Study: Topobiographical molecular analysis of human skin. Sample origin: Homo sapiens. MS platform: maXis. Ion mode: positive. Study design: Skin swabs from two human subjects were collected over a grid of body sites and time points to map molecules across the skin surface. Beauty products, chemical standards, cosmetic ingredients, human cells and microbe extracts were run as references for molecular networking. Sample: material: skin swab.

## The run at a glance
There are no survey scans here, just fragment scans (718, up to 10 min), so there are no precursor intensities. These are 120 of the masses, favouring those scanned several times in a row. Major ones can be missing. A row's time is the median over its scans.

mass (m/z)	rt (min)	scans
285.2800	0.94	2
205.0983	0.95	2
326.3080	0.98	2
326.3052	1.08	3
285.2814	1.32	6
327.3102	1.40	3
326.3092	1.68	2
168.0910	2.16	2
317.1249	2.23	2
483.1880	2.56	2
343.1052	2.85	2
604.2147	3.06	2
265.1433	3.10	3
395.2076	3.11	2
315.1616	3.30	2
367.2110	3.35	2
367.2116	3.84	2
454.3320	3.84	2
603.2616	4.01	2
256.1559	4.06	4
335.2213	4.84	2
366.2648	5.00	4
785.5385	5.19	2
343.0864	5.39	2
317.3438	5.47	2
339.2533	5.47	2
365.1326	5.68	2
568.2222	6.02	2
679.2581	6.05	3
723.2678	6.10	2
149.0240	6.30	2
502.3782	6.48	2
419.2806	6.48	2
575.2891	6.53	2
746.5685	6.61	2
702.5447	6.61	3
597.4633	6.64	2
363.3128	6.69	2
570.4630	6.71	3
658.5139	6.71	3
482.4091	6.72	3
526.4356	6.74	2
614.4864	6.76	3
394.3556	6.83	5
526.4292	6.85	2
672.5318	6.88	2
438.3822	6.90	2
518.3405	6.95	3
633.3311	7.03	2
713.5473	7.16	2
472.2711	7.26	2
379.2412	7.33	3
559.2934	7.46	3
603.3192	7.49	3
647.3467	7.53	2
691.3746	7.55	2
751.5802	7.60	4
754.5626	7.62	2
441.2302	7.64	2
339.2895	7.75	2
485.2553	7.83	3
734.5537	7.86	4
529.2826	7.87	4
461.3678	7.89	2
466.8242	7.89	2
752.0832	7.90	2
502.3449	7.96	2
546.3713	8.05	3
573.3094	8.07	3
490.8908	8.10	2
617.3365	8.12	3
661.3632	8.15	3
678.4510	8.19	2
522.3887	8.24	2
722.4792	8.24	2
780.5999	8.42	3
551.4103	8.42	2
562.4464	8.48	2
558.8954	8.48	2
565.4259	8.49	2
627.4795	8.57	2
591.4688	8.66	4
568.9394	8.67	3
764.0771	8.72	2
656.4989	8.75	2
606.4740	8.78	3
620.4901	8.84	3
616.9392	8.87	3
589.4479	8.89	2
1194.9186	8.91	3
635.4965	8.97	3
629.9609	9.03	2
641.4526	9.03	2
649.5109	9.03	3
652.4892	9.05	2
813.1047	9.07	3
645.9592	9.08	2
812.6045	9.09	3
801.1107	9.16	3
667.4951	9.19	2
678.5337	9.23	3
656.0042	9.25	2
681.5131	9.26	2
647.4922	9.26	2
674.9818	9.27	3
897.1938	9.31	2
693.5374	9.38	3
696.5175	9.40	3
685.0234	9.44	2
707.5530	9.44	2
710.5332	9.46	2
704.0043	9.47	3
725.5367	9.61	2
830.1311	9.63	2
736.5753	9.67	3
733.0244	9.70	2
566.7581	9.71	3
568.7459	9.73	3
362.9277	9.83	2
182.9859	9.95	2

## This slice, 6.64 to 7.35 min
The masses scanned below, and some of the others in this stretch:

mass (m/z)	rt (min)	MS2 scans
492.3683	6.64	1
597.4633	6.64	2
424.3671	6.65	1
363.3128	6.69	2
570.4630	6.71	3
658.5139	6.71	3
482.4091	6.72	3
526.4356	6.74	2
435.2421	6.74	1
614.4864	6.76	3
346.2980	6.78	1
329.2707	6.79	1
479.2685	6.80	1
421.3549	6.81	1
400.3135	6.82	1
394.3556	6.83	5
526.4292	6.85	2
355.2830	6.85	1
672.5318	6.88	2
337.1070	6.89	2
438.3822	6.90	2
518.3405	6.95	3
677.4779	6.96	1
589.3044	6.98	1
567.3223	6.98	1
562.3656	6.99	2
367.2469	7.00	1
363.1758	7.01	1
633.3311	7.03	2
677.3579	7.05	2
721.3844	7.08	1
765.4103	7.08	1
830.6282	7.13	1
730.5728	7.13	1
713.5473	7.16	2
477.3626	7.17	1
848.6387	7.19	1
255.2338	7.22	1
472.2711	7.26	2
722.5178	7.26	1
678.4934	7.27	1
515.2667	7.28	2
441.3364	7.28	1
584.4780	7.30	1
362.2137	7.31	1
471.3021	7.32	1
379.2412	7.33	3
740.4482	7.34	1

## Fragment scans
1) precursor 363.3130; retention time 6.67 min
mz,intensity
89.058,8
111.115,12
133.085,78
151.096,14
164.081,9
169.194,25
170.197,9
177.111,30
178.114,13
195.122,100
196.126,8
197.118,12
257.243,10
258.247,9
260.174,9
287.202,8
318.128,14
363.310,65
Tentatively 3,6,9,12-Tetraoxatetracosan-1-ol, CCCCCCCCCCCCOCCOCCOCCOCCO or a related isomer (C20H42O5, [M+H]+). (p = 0.56). Likely class: Organooxygen compounds.
Fragment ions:
- 111.115 = C8H15+
- 151.096 = C6H15O4+
- 169.194 = C12H25+
- 195.122 = C8H19O5+
- 363.310 = C20H43O5+ (precursor)

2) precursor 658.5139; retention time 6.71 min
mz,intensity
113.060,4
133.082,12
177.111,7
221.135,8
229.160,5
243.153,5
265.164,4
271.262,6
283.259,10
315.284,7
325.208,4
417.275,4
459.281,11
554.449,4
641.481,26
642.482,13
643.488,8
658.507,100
Tentative composition C33H72NO11+. (p = 0.88). Likely class: Organooxygen compounds. A better scan would help confirm this.
Fragment ions:
- 113.060 = C6H9O2+
- 177.111 = C8H17O4+
- 221.135 = C10H21O5+
- 229.160 = C16H21O+
- 265.164 = C12H25O6+
- 271.262 = C17H35O2+
- 283.259 = C18H35O2+
- 315.284 = C19H39O3+
- 459.281 = C20H43O11+
- 641.481 = C33H69O11+ (NH3 lost)
- 642.482 = C32H68NO11+ (CH4 lost)
- 658.507 = C33H72NO11+ (precursor)

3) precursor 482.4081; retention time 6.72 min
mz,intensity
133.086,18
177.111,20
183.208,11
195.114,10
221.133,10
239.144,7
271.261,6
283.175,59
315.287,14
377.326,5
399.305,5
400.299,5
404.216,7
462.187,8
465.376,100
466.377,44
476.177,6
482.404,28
Ion C25H56NO7+, likely [M+NH4]+ of C25H52O7; structure open. (p = 0.84). Likely class: Organooxygen compounds.
Candidates for C25H52O7 [M+NH4]+, with the chance of each:
- CCCCCCCCCCCCCOCCOCCOCCOCCOCCOCCO: 0.33
- CC(C)CCCCCCCCCCOCCOCCOCCOCCOCCOCCO: 0.15
- other: 0.52
Fragment ions:
- 183.208 = C13H27+
- 283.175 = C12H27O7+
- 377.326 = C21H45O5+
- 465.376 = C25H53O7+ (NH3 lost)
- 482.404 = C25H56NO7+ (precursor)

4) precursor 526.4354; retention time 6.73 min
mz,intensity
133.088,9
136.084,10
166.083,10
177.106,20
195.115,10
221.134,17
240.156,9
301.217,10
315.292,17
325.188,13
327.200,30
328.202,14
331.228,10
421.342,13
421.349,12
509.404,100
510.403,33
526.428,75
Ion C27H60NO8+, likely [M+NH4]+ of C27H56O8; structure open. A better scan would help confirm this. (p = 0.75).
Candidates for C27H56O8 [M+NH4]+, with the chance of each:
- CCCCCCCCCCCCCOCCOCCOCCOCCOCCOCCOCCO: 0.16
- CC(C)CCCCCCCCCCOCCOCCOCCOCCOCCOCCOCCO: 0.12
- other: 0.72
Fragment ions:
- 195.115 = C15H15+
- 240.156 = C13H22NO3+
- 327.200 = C14H31O8+
- 421.349 = C23H49O6+
- 509.404 = C27H57O8+ (NH3 lost)
- 526.428 = C27H60NO8+ (precursor)

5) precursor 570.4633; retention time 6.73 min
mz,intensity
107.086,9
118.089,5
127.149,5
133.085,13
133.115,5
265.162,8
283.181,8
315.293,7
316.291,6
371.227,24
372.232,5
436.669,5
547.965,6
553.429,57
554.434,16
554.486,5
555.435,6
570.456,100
Ion C29H64NO9+, likely [M+NH4]+ of C29H60O9; structure open. (p = 0.76). Likely class: Organooxygen compounds.
Candidates for C29H60O9 [M+NH4]+, with the chance of each:
- CCCCCCCCCCCCCOCCOCCOCCOCCOCCOCCOCCOCCO: 0.24
- other: 0.76
Fragment ions:
- 107.086 = C8H11+
- 127.149 = C9H19+
- 133.085 = C6H13O3+
- 265.162 = C12H25O6+
- 371.227 = C16H35O9+
- 553.429 = C29H61O9+ (NH3 lost)
- 570.456 = C29H64NO9+ (precursor)

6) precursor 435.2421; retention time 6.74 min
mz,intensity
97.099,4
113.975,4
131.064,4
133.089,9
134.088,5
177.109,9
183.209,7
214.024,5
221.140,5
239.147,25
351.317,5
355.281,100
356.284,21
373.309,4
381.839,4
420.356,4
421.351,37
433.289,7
Ion C19H40NaO7S+, likely [M+Na]+ of C19H40O7S; structure open. A better scan would help confirm this. (p = 0.77).
Candidates for C19H40O7S [M+Na]+, with the chance of each:
- 2-[2-(2-tridecoxyethoxy)ethoxy]ethyl hydrogen sulfate, CCCCCCCCCCCCCOCCOCCOCCOS(=O)(=O)O: 0.32
- other: 0.68
Fragment ions:
- 183.209 = C13H27+
- 355.281 = C19H40NaO4+ (SO3 lost)

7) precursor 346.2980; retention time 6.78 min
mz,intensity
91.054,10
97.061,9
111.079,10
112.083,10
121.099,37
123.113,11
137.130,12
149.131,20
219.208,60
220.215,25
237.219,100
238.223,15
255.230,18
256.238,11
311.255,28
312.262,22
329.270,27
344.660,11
Ion C19H40NO4+, likely [M+NH4]+ of C19H36O4; structure open. (p = 0.96). Likely class: Glycerolipids.
Fragment ions:
- 91.054 = C7H7+
- 111.079 = C7H11O+
- 121.099 = C9H13+
- 149.131 = C11H17+
- 219.208 = C16H27+
- 237.219 = C16H29O+
- 255.230 = C16H31O2+ (C3H9NO2 lost)
- 311.255 = C19H35O3+ (H2O + NH3 lost)
- 329.270 = C19H37O4+ (NH3 lost)

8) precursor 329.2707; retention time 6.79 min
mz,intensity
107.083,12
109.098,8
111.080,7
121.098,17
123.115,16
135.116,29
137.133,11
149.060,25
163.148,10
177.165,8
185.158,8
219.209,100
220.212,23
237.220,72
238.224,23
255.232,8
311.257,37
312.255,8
Comes out with scan 7, and the two masses fit one molecule, C19H36O4, as [M+NH4]+ there and [M+H]+ here. Likely the lipid MG 16:1 (C19H36O4, [M+H]+). (p = 0.81).
Fragment ions:
- 107.083 = C8H11+
- 111.080 = C7H11O+
- 123.115 = C9H15+
- 135.116 = C10H15+
- 137.133 = C10H17+
- 163.148 = C12H19+
- 219.209 = C16H27+
- 237.220 = C16H29O+ (C3H8O3 lost)
- 255.232 = C16H31O2+ (C3H6O2 lost)
- 311.257 = C19H35O3+ (H2O lost)

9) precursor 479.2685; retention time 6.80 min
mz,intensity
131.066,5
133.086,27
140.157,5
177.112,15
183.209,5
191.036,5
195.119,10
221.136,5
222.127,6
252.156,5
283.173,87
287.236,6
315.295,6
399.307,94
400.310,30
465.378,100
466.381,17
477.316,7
Tentative composition C21H44NaO8S+. A better scan would help confirm this. (p = 0.68).
Candidates for C21H44O8S [M+Na]+, with the chance of each:
- CCCCCCCCCCCCCOCCOCCOCCOCCOS(=O)(=O)O: 0.33
- other: 0.67
Fragment ions:
- 133.086 = C6H13O3+
- 177.112 = C8H17O4+
- 183.209 = C13H27+
- 283.173 = C12H27O7+
- 399.307 = C21H44NaO5+ (SO3 lost)

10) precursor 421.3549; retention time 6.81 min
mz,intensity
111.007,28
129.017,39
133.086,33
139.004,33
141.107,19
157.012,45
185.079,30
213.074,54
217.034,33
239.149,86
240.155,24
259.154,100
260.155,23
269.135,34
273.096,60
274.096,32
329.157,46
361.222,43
Tentative composition C23H49O6+. A better scan would help confirm this. Some main peaks are unassigned, so the spectrum may be mixed.

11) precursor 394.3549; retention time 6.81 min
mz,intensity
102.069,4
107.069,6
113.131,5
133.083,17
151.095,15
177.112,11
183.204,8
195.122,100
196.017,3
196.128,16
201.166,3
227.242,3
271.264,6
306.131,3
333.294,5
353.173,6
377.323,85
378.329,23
Ion C21H48NO5+, likely [M+NH4]+ of C21H44O5; structure open. (p = 0.77).
Candidates for C21H44O5 [M+NH4]+, with the chance of each:
- 2-[2-[2-(2-tridecoxyethoxy)ethoxy]ethoxy]ethanol, CCCCCCCCCCCCCOCCOCCOCCOCCO: 0.10
- other: 0.90
Fragment ions:
- 107.069 = C4H11O3+
- 113.131 = C8H17+
- 151.095 = C6H15O4+
- 195.122 = C8H19O5+
- 333.294 = C19H41O4+ (C2H7NO lost)
- 377.323 = C21H45O5+ (NH3 lost)

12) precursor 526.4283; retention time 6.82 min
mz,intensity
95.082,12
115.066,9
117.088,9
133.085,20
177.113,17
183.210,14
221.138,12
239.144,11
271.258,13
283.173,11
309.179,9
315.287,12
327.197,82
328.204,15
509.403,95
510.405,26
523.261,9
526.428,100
Ion C27H60NO8+, likely [M+NH4]+ of C27H56O8; structure open. A better scan would help confirm this. (p = 0.76).
Candidates for C27H56O8 [M+NH4]+, with the chance of each:
- CCCCCCCCCCCCCOCCOCCOCCOCCOCCOCCOCCO: 0.16
- CC(C)CCCCCCCCCCOCCOCCOCCOCCOCCOCCOCCO: 0.12
- other: 0.72
Fragment ions:
- 183.210 = C13H27+
- 283.173 = C12H27O7+
- 327.197 = C14H31O8+
- 509.403 = C27H57O8+ (NH3 lost)
- 526.428 = C27H60NO8+ (precursor)

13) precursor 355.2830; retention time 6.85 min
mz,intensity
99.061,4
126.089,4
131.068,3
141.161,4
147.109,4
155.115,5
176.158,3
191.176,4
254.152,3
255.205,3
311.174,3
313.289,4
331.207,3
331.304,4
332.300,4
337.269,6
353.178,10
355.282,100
Composition C21H39O4+; not identified further. A better scan would help confirm this.

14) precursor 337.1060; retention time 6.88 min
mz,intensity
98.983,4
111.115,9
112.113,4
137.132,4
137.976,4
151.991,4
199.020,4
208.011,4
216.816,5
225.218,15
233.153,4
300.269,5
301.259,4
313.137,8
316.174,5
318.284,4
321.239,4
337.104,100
Tentative composition C18H18NaO5+. This ion alone may not settle the call.

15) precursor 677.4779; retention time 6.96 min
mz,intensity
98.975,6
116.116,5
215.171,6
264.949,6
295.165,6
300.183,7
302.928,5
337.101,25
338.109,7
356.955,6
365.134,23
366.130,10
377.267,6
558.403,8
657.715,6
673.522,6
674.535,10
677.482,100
Composition C34H70NaO11+; not identified further. This ion alone may not settle the call.

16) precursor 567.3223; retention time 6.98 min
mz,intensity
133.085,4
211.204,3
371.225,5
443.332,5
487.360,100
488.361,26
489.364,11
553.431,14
Tentatively CCCCCCCCCCCCCOCCOCCOCCOCCOCCOCCOS(=O)(=O)O or a related isomer (C25H52O10S, [M+Na]+). (p = 0.62). Likely class: Organic sulfuric acids and derivatives.
Fragment ions:
- 371.225 = C16H35O9+
- 443.332 = C23H48NaO6+
- 487.360 = C25H52NaO7+ (SO3 lost)

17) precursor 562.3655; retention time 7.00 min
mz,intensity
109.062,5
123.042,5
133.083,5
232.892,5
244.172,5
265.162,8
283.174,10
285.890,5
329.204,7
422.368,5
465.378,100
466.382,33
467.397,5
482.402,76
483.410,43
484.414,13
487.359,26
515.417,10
Comes out with scan 16, and together they fit one molecule, C25H52O10S, as [M+Na]+ there and [M+NH4]+ here. The ion is then C25H56NO10S+.

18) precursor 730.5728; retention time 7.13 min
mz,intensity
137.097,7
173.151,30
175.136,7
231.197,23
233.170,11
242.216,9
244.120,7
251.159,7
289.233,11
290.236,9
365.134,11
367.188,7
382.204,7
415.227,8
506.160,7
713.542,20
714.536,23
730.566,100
Tentative composition C37H80NO12+. This ion alone may not settle the call. (p = 0.54).
Fragment ions:
- 137.097 = C9H13O+
- 173.151 = C10H21O2+
- 289.233 = C16H33O4+
- 382.204 = C16H32NO9+
- 713.542 = C37H77O12+ (NH3 lost)
- 714.536 = C36H76NO12+ (CH4 lost)
- 730.566 = C37H80NO12+ (precursor)

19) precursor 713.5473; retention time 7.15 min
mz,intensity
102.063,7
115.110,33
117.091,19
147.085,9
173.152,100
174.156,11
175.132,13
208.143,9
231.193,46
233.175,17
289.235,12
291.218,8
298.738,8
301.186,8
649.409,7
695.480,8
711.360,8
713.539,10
Ion C37H77O12+, likely [M+H]+ of C37H76O12; structure open. (p = 0.74). Likely class: Organooxygen compounds. A better scan would help confirm this.
Candidates for C37H76O12 [M+H]+, with the chance of each:
- CCCCOCC(C)OCC(C)OCC(C)OCC(C)OCC(C)OCC(C)OCC(C)OCC(C)OCC(C)OCC(C)OCC(C)O: 0.16
- CCCCOC(C)COC(C)COC(C)COC(C)COC(C)COC(C)COC(C)COC(C)COC(C)COC(C)COC(C)CO: 0.11
- other: 0.73
Fragment ions:
- 115.110 = C7H15O+
- 117.091 = C6H13O2+
- 173.152 = C10H21O2+
- 175.132 = C9H19O3+
- 231.193 = C13H27O3+
- 233.175 = C12H25O4+
- 289.235 = C16H33O4+
- 291.218 = C15H31O5+
- 713.539 = C37H77O12+ (precursor)

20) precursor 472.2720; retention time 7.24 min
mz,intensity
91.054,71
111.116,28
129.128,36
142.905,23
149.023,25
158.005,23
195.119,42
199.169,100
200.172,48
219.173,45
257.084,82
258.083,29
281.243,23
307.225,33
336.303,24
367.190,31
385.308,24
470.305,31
Tentative composition C27H38NO6+. (p = 0.58).
Fragment ions:
- 91.054 = C7H7+
- 111.116 = C8H15+
- 129.128 = C8H17O+
- 149.023 = C8H5O3+
- 199.169 = C12H23O2+
- 219.173 = C15H23O+
- 281.243 = C18H33O2+
- 307.225 = C19H31O3+
- 367.190 = C23H27O4+

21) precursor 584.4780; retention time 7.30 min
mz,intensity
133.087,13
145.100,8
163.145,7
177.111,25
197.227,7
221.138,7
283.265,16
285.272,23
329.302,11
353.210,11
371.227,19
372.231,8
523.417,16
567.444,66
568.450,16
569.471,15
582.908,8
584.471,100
Ion C30H66NO9+, likely [M+NH4]+ of C30H62O9; structure open. A better scan would help confirm this. (p = 0.70).
Candidates for C30H62O9 [M+NH4]+, with the chance of each:
- CCCCCCCCCCCCCCOCCOCCOCCOCCOCCOCCOCCOCCO: 0.43
- other: 0.57
Fragment ions:
- 133.087 = C6H13O3+
- 145.100 = C11H13+
- 177.111 = C8H17O4+
- 197.227 = C14H29+
- 221.138 = C10H21O5+
- 283.265 = C18H35O2+
- 371.227 = C16H35O9+
- 523.417 = C28H59O8+ (C2H7NO lost)
- 567.444 = C30H63O9+ (NH3 lost)
- 584.471 = C30H66NO9+ (precursor)

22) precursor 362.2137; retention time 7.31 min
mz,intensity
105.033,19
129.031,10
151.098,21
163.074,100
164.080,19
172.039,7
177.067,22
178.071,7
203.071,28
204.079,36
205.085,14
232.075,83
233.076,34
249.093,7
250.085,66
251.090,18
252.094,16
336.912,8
[M+H]+ of C24H27NO2; probably Octocrylene, CCCCC(CC)COC(=O)C(C#N)=C(c1ccccc1)c1ccccc1 or a near isomer. A better scan would help confirm this. (p = 0.74).
Candidates for C24H27NO2 [M+H]+, with the chance of each:
- Octocrylene, CCCCC(CC)COC(=O)C(C#N)=C(c1ccccc1)c1ccccc1: 0.47
- other: 0.53
Fragment ions:
- 105.033 = C7H5O+
- 129.031 = C9H5O+
- 163.074 = C10H11O2+
- 172.039 = C10H6NO2+
- 204.079 = C15H10N+
- 232.075 = C16H10NO+
- 250.085 = C16H12NO2+

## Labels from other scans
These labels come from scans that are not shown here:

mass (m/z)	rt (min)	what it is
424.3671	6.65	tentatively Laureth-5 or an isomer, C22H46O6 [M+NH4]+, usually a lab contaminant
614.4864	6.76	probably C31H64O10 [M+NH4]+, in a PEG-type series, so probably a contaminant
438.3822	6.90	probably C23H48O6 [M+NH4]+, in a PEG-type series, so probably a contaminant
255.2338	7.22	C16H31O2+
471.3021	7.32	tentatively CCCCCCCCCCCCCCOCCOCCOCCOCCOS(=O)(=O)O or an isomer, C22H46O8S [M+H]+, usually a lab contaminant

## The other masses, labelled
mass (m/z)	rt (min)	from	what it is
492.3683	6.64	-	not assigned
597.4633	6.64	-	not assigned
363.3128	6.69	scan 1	tentatively 3,6,9,12-Tetraoxatetracosan-1-ol or an isomer, C20H42O5 [M+H]+, usually a lab contaminant
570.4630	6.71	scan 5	probably C29H60O9 [M+NH4]+, in a PEG-type series, so probably a contaminant
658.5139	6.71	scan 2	tentatively C33H72NO11+, in a PEG-type series, so probably a contaminant
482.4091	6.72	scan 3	probably C25H52O7 [M+NH4]+, in a PEG-type series, so probably a contaminant
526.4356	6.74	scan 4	probably C27H56O8 [M+NH4]+, in a PEG-type series, so probably a contaminant
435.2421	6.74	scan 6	probably C19H40O7S [M+Na]+
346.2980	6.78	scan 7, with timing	probably [M+NH4]+ of the molecule that gives 329.2707 (likely MG 16:1)
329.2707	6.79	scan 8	likely MG 16:1, C19H36O4 [M+H]+
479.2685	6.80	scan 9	tentatively C21H44NaO8S+
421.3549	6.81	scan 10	tentatively C23H49O6+ (the spectrum may be mixed)
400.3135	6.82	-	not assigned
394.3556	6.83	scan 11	probably C21H44O5 [M+NH4]+, in a PEG-type series, so probably a contaminant
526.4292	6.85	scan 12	probably C27H56O8 [M+NH4]+
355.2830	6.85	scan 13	probably C21H39O4+
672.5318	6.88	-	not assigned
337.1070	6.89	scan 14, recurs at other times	tentatively C18H18NaO5+ (perhaps background, or a peak's tail)
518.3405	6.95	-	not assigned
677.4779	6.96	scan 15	probably C34H70NaO11+
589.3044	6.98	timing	probably [M+2Na-H]+ of the molecule that gives 567.3223 (tentatively CCCCCCCCCCCCCOCCOCCOCCOCCOCCOCCOS(=O)(=O)O or an isomer), usually a lab contaminant
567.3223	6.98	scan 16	tentatively CCCCCCCCCCCCCOCCOCCOCCOCCOCCOCCOS(=O)(=O)O or an isomer, C25H52O10S [M+Na]+, usually a lab contaminant
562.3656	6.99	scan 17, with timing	probably [M+NH4]+ of the molecule that gives 567.3223 (tentatively CCCCCCCCCCCCCOCCOCCOCCOCCOCCOCCOS(=O)(=O)O or an isomer), usually a lab contaminant
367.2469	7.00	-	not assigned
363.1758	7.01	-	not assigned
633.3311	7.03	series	probably an ethoxylated polymer, one of a series 44.026 Da apart in neutral mass
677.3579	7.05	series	probably an ethoxylated polymer, one of a series 44.026 Da apart in neutral mass
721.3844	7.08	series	probably an ethoxylated polymer, one of a series 44.026 Da apart in neutral mass
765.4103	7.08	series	probably an ethoxylated polymer, one of a series 44.026 Da apart in neutral mass
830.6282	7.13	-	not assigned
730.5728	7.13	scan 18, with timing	probably [M+NH4]+ of the molecule that gives 713.5473 (C37H76O12)
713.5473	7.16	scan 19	probably C37H76O12 [M+H]+
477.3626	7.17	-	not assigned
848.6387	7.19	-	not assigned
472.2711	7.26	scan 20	tentatively C27H38NO6+
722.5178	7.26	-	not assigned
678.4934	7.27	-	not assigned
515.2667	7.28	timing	probably [M+2Na-H]+ of the molecule that gives 471.3021 (tentatively CCCCCCCCCCCCCCOCCOCCOCCOCCOS(=O)(=O)O or an isomer), usually a lab contaminant
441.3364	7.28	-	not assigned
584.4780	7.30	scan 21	probably C30H62O9 [M+NH4]+
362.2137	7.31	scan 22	likely Octocrylene or an isomer, C24H27NO2 [M+H]+, usually a lab contaminant
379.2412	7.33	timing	probably [M+NH4]+ of the molecule that gives 362.2137 (likely Octocrylene or an isomer), usually a lab contaminant
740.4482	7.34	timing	probably [2M+NH4]+ of the molecule that gives 362.2137 (likely Octocrylene or an isomer), usually a lab contaminant

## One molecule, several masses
- At 6.79 min, 2 masses probably come from one molecule, likely MG 16:1 (C19H36O4): 329.2707 [M+H]+ and 346.2980 [M+NH4]+.
- At 6.98 min, 3 masses probably come from one molecule, tentatively CCCCCCCCCCCCCOCCOCCOCCOCCOCCOCCOS(=O)(=O)O or an isomer (C25H52O10S), usually a lab contaminant: 567.3223 [M+Na]+, 562.3656 [M+NH4]+ and 589.3044 [M+2Na-H]+.
- At 7.16 min, 2 masses probably come from one molecule, C37H76O12: 713.5473 [M+H]+ and 730.5728 [M+NH4]+.
- At 7.31 min, 3 masses probably come from one molecule, likely Octocrylene or an isomer (C24H27NO2), usually a lab contaminant: 362.2137 [M+H]+, 379.2412 [M+NH4]+ and 740.4482 [2M+NH4]+.
- At 7.32 min, 2 masses probably come from one molecule, tentatively CCCCCCCCCCCCCCOCCOCCOCCOCCOS(=O)(=O)O or an isomer (C22H46O8S), usually a lab contaminant: 471.3021 [M+H]+ and 515.2667 [M+2Na-H]+.